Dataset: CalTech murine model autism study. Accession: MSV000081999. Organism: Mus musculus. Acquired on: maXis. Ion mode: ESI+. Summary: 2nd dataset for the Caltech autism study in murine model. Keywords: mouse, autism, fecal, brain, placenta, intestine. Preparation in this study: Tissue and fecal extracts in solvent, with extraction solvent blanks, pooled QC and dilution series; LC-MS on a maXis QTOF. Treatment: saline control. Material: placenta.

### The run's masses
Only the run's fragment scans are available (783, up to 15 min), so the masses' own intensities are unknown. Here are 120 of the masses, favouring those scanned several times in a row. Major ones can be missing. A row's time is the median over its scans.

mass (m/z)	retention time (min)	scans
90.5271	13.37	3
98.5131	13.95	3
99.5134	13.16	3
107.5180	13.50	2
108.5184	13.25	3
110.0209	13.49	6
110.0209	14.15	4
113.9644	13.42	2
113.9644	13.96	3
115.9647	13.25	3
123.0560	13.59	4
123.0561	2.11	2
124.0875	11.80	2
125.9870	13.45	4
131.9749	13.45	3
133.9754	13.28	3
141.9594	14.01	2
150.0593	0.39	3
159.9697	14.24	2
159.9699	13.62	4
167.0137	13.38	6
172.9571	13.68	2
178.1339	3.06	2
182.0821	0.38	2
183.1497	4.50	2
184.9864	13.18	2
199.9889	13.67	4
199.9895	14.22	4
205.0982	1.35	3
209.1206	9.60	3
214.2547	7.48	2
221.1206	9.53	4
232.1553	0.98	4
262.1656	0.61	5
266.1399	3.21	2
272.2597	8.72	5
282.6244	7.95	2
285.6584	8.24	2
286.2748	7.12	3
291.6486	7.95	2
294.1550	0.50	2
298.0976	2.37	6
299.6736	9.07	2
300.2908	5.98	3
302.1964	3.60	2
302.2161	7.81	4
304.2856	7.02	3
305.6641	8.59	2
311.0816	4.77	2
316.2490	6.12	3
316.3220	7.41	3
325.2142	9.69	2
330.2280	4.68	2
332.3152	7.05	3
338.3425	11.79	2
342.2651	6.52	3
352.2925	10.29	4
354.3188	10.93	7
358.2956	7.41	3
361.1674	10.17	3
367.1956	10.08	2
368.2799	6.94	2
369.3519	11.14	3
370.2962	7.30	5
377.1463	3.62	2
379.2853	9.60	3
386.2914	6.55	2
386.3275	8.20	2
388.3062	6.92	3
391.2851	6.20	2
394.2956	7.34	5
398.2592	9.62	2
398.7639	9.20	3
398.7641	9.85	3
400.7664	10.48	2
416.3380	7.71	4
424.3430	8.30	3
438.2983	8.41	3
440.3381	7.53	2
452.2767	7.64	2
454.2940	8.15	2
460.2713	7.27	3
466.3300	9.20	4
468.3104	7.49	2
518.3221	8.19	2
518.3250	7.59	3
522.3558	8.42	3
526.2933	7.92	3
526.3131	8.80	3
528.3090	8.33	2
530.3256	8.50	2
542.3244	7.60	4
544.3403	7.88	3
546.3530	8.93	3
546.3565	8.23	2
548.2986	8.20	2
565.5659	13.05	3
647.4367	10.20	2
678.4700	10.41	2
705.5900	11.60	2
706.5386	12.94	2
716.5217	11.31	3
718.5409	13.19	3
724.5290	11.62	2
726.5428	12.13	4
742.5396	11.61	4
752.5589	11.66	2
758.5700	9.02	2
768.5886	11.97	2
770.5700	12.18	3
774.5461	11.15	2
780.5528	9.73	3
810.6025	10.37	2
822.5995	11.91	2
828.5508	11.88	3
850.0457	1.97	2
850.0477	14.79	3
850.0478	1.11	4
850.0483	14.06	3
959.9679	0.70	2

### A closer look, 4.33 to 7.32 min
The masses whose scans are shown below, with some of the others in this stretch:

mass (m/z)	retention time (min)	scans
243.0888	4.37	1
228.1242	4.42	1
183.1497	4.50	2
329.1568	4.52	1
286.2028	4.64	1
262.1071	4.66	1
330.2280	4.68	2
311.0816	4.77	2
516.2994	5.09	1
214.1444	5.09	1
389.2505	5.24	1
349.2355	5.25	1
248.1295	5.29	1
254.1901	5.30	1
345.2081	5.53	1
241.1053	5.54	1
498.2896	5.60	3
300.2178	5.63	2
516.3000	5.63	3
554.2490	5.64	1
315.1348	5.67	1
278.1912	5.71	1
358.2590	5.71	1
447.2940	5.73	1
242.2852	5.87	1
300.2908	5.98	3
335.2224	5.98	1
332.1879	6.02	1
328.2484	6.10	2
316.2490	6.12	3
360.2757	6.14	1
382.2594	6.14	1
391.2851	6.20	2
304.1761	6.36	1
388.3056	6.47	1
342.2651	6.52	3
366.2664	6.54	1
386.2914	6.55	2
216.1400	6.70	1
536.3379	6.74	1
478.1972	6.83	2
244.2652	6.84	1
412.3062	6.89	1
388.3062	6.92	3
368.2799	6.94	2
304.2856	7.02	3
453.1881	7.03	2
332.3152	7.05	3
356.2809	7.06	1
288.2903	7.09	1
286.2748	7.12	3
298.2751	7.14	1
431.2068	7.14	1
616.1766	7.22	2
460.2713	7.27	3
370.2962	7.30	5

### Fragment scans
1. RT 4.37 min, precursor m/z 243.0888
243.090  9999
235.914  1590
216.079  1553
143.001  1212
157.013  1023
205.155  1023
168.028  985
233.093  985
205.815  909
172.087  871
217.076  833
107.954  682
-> Ion formula probably C12H11N4O2+.

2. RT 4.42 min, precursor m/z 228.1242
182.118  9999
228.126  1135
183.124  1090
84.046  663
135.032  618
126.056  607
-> The ion is C11H18NO4+. This scan alone may not settle the call. (p = 0.90).
Peaks:
- 228.126 = C11H18NO4+ precursor
- 182.118 = C10H16NO2+ (CH2O2 lost)
- 126.056 = C6H8NO2+

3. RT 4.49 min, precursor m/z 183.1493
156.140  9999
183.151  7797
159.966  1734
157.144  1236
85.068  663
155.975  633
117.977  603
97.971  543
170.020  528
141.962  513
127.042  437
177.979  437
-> Ion C10H19N2O+, likely [M+H]+ of C10H18N2O; structure open. This scan alone may not settle the call. (p = 0.86).
Peaks:
- 183.151 = C10H19N2O+ precursor
- 156.140 = C9H18NO+ (HCN lost)

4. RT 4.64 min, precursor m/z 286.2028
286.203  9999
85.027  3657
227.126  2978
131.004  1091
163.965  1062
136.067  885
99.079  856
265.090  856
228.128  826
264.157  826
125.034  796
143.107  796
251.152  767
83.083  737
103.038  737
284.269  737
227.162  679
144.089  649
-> Ion formula probably C15H28NO4+.

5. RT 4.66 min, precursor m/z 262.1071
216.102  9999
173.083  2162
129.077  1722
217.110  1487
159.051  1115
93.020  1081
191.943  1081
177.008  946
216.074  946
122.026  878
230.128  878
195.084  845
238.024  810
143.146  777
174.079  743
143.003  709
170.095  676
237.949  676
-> Ion formula probably C14H16NO4+. (p = 0.59).
Peaks:
- 217.110 = C13H15NO2+•
- 216.102 = C13H14NO2+ (CH2O2 lost)
- 173.083 = C8H13O4+ (C6H3N lost)
- 93.020 = C2H5O4+

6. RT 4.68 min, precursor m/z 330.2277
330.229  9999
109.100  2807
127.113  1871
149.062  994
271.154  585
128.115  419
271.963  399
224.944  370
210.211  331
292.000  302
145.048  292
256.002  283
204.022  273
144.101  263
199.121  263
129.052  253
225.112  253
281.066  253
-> Ion formula probably C17H32NO5+.

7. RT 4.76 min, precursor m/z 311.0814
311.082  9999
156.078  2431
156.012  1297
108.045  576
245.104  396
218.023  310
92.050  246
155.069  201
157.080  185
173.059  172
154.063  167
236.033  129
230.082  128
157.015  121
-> [M+H]+ of C12H14N4O4S, probably Sulfadimethoxine, COc1cc(NS(=O)(=O)c2ccc(N)cc2)nc(OC)n1. (p = 0.79). Class: Benzene and substituted derivatives.
Peaks:
- 311.082 = C12H15N4O4S+ precursor
- 245.104 = C12H13N4O2+ (H2O2S lost)
- 156.078 = C6H10N3O2+
- 156.012 = C6H6NO2S+
- 154.063 = C6H8N3O2+
- 108.045 = C6H6NO+
- 92.050 = C6H6N+
Ranked candidates for C12H14N4O4S [M+H]+:
- Sulfadimethoxine, COc1cc(NS(=O)(=O)c2ccc(N)cc2)nc(OC)n1: 0.79
- sulphamoprine, COc1cc(OC)nc(NS(=O)(=O)c2ccc(N)cc2)n1: 0.09
- Sulfadoxine, COc1ncnc(NS(=O)(=O)c2ccc(N)cc2)c1OC: 0.05
- other: 0.07

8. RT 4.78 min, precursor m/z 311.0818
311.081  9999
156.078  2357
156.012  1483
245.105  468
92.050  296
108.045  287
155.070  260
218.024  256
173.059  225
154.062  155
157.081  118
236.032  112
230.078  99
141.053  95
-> Sulfadimethoxine, C12H14N4O4S, [M+H]+, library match (level 2). SMILES COc1cc(NS(=O)(=O)c2ccc(N)cc2)nc(OC)n1 Alternative with the same formula: Sulfadoxine (COc1ncnc(NS(=O)(=O)c2ccc(N)cc2)c1OC). Compound class: Benzenoids > Benzene and substituted derivatives.
Peaks:
- 311.081 = C12H15N4O4S+ precursor
- 245.105 = C12H13N4O2+ (H2O2S lost)
- 218.024 = C6H8N3O4S+ (C6H7N lost)
- 156.078 = C6H10N3O2+
- 156.012 = C6H6NO2S+
- 155.070 = C6H9N3O2+•
- 154.062 = C6H8N3O2+
- 108.045 = C6H6NO+
- 92.050 = C6H6N+

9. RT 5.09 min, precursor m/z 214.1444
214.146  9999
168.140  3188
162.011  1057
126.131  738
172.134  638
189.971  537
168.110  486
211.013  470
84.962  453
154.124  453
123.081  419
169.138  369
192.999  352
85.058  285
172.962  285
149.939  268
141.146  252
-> Ion C11H20NO3+, likely [M+H]+ of C11H19NO3; structure open. (p = 0.84).
Peaks:
- 214.146 = C11H20NO3+ precursor
- 172.134 = C9H18NO2+ (C2H2O lost)
- 168.140 = C10H18NO+ (CH2O2 lost)
- 154.124 = C9H16NO+ (C2H4O2 lost)
- 123.081 = C8H11O+ (C3H9NO2 lost)

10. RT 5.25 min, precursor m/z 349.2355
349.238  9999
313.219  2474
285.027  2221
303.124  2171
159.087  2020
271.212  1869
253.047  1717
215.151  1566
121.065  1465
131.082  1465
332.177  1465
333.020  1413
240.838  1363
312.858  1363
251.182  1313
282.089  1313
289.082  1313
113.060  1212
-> Ion formula probably C21H33O4+. This scan alone may not settle the call. Much of the strong signal is not assigned to this ion.

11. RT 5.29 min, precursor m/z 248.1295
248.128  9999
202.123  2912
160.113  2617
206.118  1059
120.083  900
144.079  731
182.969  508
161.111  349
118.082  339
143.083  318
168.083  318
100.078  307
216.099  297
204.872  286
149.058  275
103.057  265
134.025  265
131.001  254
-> Ion C14H18NO3+, likely [M+H]+ of C14H17NO3; structure open. (p = 0.85). Class: Carboxylic acids and derivatives. This scan alone may not settle the call.
Peaks:
- 248.128 = C14H18NO3+ precursor
- 206.118 = C12H16NO2+ (C2H2O lost)
- 202.123 = C13H16NO+ (CH2O2 lost)
- 168.083 = C12H10N+
- 160.113 = C11H14N+ (C3H4O3 lost)
- 134.025 = C7H4NO2+
Ranked candidates for C14H17NO3 [M+H]+:
- 2-(4-oxopent-2-en-2-ylamino)-3-phenylpropanoic acid, CC(=O)C=C(C)NC(Cc1ccccc1)C(=O)O: 0.36
- other: 0.64

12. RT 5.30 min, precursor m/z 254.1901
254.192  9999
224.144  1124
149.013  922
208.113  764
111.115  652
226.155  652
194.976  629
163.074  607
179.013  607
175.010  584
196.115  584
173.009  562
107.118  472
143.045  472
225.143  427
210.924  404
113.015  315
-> Ion formula probably C18H24N+. This scan alone may not settle the call.

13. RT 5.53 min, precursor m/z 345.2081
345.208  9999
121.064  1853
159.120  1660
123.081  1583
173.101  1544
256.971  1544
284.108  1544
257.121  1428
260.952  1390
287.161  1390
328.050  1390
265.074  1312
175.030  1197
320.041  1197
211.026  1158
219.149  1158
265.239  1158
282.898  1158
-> Ion formula probably C21H29O4+. This scan alone may not settle the call. Much of the strong signal is not assigned to this ion.

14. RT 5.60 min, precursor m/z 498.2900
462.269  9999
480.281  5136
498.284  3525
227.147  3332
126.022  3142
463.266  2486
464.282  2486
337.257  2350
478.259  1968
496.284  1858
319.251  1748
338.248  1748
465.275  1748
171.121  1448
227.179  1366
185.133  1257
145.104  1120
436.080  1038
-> [M+H-H2O]+ of C26H45NO7S: Taurocholic acid, CC(CCC(=O)NCCS(=O)(=O)O)C1CCC2C3C(O)CC4CC(O)CCC4(C)C3CC(O)C12C, or an isomer much like it. (p = 0.93). Class: Steroids and steroid derivatives.
Peaks:
- 480.281 = C26H42NO5S+ (H2O lost)
- 462.269 = C26H40NO4S+ (2 H2O lost)
- 337.257 = C21H37OS+
- 319.251 = C17H35O5+
- 227.179 = C17H23+
- 227.147 = C13H23OS+
- 185.133 = C14H17+
- 171.121 = C10H19S+
- 126.022 = C2H8NO3S+
Ranked candidates for C26H45NO7S [M+H-H2O]+:
- Taurocholic acid, CC(CCC(=O)NCCS(=O)(=O)O)C1CCC2C3C(O)CC4CC(O)CCC4(C)C3CC(O)C12C: 0.48
- CC(CCC(=O)NCCS(=O)(=O)O)C1CCC2C3(O)CCC4CC(O)CCC4(C)C3CC(O)C12C: 0.06
- other: 0.46

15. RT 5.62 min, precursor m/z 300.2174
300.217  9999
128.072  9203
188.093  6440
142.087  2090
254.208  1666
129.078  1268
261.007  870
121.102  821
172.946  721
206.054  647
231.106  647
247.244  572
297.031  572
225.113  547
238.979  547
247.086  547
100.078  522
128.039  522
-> Ion formula probably C16H30NO4+. This scan alone may not settle the call.

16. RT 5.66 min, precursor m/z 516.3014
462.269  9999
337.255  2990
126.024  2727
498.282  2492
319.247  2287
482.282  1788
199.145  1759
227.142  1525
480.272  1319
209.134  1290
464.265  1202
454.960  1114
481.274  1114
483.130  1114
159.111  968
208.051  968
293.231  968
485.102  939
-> Elutes with scan 14, and together they fit one molecule, C26H45NO7S, as [M+H-H2O]+ there and [M+H]+ here. The ion is then C26H46NO7S+.
Peaks:
- 462.269 = C26H40NO4S+ (3 H2O lost)
- 337.255 = C24H33O+
- 319.247 = C21H35S+
- 293.231 = C19H33S+
- 209.134 = C16H17+

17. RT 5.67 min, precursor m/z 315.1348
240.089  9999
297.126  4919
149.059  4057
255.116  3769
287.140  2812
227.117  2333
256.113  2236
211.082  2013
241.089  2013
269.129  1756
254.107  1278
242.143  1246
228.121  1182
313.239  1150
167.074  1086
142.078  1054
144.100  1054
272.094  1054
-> Ion C17H19N2O4+, likely [M+H]+ of C17H18N2O4; structure open. (p = 0.93).
Peaks:
- 297.126 = C17H17N2O3+ (H2O lost)
- 287.140 = C16H19N2O3+ (CO lost)
- 272.094 = C15H14NO4+ (C2H5N lost)
- 269.129 = C16H17N2O2+ (CH2O2 lost)
- 254.107 = C15H14N2O2+•
- 242.143 = C15H18N2O+•
- 241.089 = C15H13O3+ (C2H6N2O lost)
- 240.089 = C14H12N2O2+•
- 167.074 = C12H9N+•
- 142.078 = C11H10+•

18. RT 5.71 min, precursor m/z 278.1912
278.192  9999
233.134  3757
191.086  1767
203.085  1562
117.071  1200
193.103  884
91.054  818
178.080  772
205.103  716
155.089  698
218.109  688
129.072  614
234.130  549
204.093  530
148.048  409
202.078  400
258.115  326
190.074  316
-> The ion is C20H24N+. (p = 1.00). Class: Dibenzocycloheptenes.
Peaks:
- 278.192 = C20H24N+ precursor
- 234.130 = C17H16N+ (C3H8 lost)
- 233.134 = C18H17+ (C2H7N lost)
- 218.109 = C17H14+•
- 205.103 = C16H13+ (C4H11N lost)
- 193.103 = C15H13+ (C5H11N lost)
- 191.086 = C15H11+ (C5H13N lost)
- 178.080 = C14H10+•
- 129.072 = C10H9+
- 117.071 = C9H9+
- 91.054 = C7H7+

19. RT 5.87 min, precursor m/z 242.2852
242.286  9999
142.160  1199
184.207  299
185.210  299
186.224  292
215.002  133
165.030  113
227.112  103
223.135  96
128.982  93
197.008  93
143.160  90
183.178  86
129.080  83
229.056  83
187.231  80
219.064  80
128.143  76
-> The ion is C16H36N+. (p = 1.00). Class: Organonitrogen compounds.
Peaks:
- 242.286 = C16H36N+ precursor
- 184.207 = C12H26N+ (C4H10 lost)
- 142.160 = C9H20N+

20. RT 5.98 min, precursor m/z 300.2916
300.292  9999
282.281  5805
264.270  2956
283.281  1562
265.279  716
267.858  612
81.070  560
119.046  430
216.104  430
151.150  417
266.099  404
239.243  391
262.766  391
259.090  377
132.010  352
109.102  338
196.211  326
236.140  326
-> The ion is C18H38NO2+. This scan alone may not settle the call. (p = 0.97).
Peaks:
- 300.292 = C18H38NO2+ precursor
- 282.281 = C18H36NO+ (H2O lost)
- 264.270 = C18H34N+ (2 H2O lost)
- 151.150 = C11H19+
- 109.102 = C8H13+
- 81.070 = C6H9+

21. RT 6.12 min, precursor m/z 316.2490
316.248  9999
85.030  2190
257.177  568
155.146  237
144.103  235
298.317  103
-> acylcarnitine; CAR 10:0; C17H33NO4; [M+H]+.
Peaks:
- 316.248 = C17H34NO4+ precursor
- 257.177 = C14H25O4+ (C3H9N lost)
- 144.103 = C7H14NO2+
- 85.030 = C4H5O2+

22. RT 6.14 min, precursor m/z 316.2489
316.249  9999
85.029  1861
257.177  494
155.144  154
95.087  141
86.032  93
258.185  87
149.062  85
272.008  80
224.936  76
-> The ion is C17H34NO4+. (p = 1.00). Class: Fatty Acyls.
Peaks:
- 316.249 = C17H34NO4+ precursor
- 257.177 = C14H25O4+ (C3H9N lost)
- 155.144 = C10H19O+
- 149.062 = C9H9O2+
- 95.087 = C7H11+
- 85.029 = C4H5O2+

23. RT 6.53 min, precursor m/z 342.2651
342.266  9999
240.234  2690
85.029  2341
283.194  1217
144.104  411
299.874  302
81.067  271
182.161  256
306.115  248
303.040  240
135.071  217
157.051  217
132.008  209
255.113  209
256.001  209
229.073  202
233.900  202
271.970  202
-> acylcarnitine; CAR 12:1; C19H35NO4; [M+H]+.
Peaks:
- 342.266 = C19H36NO4+ precursor
- 283.194 = C16H27O4+ (C3H9N lost)
- 240.234 = C15H30NO+
- 157.051 = C7H9O4+
- 85.029 = C4H5O2+

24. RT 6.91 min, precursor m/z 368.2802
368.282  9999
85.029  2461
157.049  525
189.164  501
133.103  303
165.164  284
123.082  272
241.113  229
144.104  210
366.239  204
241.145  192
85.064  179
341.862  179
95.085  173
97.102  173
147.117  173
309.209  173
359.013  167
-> The ion is C21H38NO4+. (p = 0.99). Class: Fatty Acyls.
Peaks:
- 368.282 = C21H38NO4+ precursor
- 309.209 = C18H29O4+ (C3H9N lost)
- 241.145 = C13H21O4+
- 189.164 = C14H21+
- 165.164 = C12H21+
- 147.117 = C11H15+
- 133.103 = C10H13+
- 123.082 = C8H11O+
- 97.102 = C7H13+
- 85.029 = C4H5O2+

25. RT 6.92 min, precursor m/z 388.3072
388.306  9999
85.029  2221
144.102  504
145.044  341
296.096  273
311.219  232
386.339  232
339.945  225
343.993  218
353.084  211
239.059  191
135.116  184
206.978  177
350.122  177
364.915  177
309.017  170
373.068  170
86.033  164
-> [M+H]+ of CAR 14:0;O, C21H41NO5 (rule-based lipid annotation).
Peaks:
- 388.306 = C21H42NO5+ precursor
- 85.029 = C4H5O2+

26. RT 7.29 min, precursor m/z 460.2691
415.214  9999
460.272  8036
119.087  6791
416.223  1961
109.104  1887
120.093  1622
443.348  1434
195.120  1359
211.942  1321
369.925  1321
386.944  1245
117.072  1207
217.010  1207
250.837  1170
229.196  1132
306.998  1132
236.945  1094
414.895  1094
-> Ion formula probably C26H38NO6+. This scan alone may not settle the call.

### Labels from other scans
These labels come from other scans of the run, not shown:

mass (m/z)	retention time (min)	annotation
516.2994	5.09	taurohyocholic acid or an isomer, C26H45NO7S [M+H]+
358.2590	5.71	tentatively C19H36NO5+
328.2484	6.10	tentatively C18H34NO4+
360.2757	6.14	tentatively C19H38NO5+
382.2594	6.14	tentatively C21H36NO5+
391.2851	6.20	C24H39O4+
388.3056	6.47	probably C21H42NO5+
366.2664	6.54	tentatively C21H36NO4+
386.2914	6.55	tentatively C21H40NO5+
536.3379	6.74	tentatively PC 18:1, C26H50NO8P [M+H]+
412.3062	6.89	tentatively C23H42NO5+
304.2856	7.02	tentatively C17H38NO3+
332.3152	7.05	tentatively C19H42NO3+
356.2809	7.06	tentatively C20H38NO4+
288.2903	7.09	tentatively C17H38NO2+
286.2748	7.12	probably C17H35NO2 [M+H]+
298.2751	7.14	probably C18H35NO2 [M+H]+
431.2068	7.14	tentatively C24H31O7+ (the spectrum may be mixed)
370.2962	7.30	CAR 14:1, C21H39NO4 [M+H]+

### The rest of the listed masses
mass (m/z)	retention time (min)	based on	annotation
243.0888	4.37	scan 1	tentatively C12H11N4O2+
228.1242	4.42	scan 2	probably C11H18NO4+
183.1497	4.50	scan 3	probably C10H18N2O [M+H]+
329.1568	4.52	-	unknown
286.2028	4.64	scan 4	tentatively C15H28NO4+
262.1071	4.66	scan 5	tentatively C14H16NO4+
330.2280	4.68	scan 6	tentatively C17H32NO5+
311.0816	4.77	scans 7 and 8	likely Sulfadimethoxine, C12H14N4O4S [M+H]+, often an added standard
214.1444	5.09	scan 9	probably C11H19NO3 [M+H]+
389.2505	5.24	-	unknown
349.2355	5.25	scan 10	tentatively C21H33O4+ (the spectrum may be mixed)
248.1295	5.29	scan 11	probably C14H17NO3 [M+H]+
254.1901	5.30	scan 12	tentatively C18H24N+
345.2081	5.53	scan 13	tentatively C21H29O4+ (the spectrum may be mixed)
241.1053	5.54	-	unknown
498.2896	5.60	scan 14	Taurocholic acid or an isomer, C26H45NO7S [M+H-H2O]+
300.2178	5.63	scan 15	tentatively C16H30NO4+
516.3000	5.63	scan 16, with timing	probably [M+H]+ of the molecule that gives 498.2896 (Taurocholic acid or an isomer)
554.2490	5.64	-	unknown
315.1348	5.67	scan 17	probably C17H18N2O4 [M+H]+
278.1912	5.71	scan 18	C20H24N+
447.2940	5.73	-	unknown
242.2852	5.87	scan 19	C16H36N+
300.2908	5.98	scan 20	probably C18H38NO2+
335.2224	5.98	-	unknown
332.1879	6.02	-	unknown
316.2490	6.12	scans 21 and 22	CAR 10:0, C17H33NO4 [M+H]+
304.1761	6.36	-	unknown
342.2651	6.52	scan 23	CAR 12:1, C19H35NO4 [M+H]+
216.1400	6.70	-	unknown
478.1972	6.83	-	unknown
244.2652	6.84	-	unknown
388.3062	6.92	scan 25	CAR 14:0;O, C21H41NO5 [M+H]+
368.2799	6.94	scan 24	C21H38NO4+
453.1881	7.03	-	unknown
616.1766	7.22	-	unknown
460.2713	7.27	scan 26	tentatively C26H38NO6+

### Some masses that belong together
- At 5.60 min, 2 masses probably come from one molecule, Taurocholic acid or an isomer (C26H45NO7S): 498.2896 [M+H-H2O]+ and 516.3000 [M+H]+.